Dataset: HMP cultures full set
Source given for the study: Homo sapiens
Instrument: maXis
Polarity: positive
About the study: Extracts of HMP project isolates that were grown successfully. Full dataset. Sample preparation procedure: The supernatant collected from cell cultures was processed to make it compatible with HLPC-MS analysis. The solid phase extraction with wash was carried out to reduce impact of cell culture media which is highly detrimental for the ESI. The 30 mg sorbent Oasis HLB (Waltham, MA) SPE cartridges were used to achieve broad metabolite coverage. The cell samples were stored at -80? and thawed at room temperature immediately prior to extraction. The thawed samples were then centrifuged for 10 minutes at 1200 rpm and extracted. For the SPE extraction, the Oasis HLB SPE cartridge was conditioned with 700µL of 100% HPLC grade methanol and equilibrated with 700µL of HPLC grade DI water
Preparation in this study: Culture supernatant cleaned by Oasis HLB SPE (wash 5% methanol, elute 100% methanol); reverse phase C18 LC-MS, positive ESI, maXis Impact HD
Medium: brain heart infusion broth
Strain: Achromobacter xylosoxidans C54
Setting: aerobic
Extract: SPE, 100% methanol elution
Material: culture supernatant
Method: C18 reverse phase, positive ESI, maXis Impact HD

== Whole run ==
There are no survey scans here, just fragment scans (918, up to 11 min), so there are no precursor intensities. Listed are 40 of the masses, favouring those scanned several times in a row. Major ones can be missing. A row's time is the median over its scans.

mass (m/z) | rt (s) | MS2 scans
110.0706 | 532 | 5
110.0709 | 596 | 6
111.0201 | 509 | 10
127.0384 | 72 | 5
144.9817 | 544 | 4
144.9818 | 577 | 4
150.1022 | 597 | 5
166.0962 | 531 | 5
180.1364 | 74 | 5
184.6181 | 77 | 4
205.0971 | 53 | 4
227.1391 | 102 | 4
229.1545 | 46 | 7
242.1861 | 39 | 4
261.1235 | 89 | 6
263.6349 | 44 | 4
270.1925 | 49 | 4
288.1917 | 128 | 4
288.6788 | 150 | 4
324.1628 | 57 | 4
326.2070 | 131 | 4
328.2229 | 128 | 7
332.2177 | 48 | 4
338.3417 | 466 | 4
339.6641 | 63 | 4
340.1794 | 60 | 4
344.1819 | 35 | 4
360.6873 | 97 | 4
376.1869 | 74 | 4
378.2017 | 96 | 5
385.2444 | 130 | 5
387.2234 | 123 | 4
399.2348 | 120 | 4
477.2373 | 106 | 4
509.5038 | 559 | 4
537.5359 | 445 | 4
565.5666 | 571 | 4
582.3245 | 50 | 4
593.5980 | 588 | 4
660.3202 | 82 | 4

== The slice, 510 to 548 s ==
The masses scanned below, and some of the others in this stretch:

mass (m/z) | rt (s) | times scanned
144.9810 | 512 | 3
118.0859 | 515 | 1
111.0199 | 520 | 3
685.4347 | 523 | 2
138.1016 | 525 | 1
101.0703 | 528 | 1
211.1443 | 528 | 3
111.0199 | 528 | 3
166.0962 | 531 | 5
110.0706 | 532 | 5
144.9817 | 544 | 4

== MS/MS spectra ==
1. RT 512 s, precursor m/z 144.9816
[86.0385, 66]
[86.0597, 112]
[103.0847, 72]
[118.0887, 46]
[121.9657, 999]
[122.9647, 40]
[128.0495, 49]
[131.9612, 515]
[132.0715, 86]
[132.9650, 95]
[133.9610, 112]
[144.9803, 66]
Reads as inorganic or metal-containing ion.

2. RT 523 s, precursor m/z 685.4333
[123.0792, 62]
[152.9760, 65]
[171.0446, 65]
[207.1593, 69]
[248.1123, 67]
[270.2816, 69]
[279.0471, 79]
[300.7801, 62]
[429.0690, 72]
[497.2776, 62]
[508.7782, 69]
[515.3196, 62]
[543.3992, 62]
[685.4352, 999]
The ion is C42H63NaO4P+. Another ion of the same compound would help confirm this.

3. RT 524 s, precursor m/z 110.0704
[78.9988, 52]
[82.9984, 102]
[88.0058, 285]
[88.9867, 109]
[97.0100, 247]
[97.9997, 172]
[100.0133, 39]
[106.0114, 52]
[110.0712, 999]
C5H8N3+; most likely C5H7N3 as [M+H]+. No structure assigned.

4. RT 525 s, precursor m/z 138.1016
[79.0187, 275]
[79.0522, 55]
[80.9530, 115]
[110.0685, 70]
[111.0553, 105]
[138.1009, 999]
Ion formula probably C7H12N3+. A better scan would help confirm this.

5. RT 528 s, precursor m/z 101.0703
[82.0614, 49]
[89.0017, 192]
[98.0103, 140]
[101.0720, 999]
Ion formula probably C4H9N2O+.

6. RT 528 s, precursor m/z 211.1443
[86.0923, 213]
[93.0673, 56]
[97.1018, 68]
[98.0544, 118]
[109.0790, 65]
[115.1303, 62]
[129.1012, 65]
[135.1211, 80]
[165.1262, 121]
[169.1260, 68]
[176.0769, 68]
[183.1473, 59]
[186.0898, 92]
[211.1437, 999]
The ion is C11H19N2O2+. A better scan would help confirm this.

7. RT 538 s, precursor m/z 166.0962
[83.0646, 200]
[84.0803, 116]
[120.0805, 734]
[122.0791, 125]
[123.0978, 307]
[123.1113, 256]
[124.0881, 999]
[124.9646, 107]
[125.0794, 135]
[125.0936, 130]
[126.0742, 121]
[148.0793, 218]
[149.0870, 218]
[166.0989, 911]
Low-mass fragments fit 120.0805 C8H10N+, 84.0803 C5H10N+. Often a marker: 120.0805 (phenylalanine immonium); isomers are possible.

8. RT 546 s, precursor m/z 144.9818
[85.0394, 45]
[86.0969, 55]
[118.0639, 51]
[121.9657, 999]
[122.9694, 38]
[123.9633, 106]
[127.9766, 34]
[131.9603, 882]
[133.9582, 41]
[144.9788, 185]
Reads as inorganic or metal-containing ion.

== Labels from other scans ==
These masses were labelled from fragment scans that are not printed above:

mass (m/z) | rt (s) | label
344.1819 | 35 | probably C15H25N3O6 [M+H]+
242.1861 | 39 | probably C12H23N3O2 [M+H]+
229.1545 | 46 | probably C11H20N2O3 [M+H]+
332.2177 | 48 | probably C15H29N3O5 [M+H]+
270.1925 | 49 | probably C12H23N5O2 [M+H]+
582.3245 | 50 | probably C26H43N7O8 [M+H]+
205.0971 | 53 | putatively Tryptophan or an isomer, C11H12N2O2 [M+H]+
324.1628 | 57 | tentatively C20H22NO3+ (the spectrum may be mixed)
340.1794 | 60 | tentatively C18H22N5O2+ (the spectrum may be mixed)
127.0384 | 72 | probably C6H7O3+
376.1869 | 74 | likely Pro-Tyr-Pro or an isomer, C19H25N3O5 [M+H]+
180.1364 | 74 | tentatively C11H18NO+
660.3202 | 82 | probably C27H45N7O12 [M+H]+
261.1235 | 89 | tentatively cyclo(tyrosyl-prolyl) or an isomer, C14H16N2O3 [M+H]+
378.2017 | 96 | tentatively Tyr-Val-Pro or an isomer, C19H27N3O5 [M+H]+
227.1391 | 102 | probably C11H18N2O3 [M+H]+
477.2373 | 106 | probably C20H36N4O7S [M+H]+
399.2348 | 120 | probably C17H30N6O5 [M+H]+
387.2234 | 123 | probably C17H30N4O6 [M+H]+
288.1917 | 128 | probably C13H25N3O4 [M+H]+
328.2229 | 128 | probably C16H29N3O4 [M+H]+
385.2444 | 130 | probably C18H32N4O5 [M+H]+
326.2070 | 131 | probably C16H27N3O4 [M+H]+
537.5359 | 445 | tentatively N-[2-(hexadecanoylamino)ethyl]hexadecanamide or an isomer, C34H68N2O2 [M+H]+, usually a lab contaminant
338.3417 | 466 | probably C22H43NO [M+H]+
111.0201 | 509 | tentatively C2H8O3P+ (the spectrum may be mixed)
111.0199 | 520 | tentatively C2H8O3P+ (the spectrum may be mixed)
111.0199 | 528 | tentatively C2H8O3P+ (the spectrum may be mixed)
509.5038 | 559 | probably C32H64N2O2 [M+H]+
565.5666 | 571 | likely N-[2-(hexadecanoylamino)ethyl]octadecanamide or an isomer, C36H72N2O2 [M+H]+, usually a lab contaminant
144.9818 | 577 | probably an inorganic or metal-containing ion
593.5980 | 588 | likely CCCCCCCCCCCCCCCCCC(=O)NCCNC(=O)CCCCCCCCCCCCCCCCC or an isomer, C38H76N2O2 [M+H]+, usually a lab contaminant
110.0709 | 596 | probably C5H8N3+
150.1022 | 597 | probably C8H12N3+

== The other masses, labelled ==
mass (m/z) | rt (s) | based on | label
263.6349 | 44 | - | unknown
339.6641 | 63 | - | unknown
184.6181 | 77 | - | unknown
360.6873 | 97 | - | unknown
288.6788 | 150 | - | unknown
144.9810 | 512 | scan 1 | probably an inorganic or metal-containing ion
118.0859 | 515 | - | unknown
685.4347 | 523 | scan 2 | probably C42H63NaO4P+
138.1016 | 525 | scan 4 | tentatively C7H12N3+
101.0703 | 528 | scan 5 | tentatively C4H9N2O+
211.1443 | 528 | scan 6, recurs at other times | probably C11H19N2O2+ (perhaps background, or a peak's tail)
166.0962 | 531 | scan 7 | unknown
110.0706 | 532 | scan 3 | probably C5H7N3 [M+H]+
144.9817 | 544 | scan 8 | probably an inorganic or metal-containing ion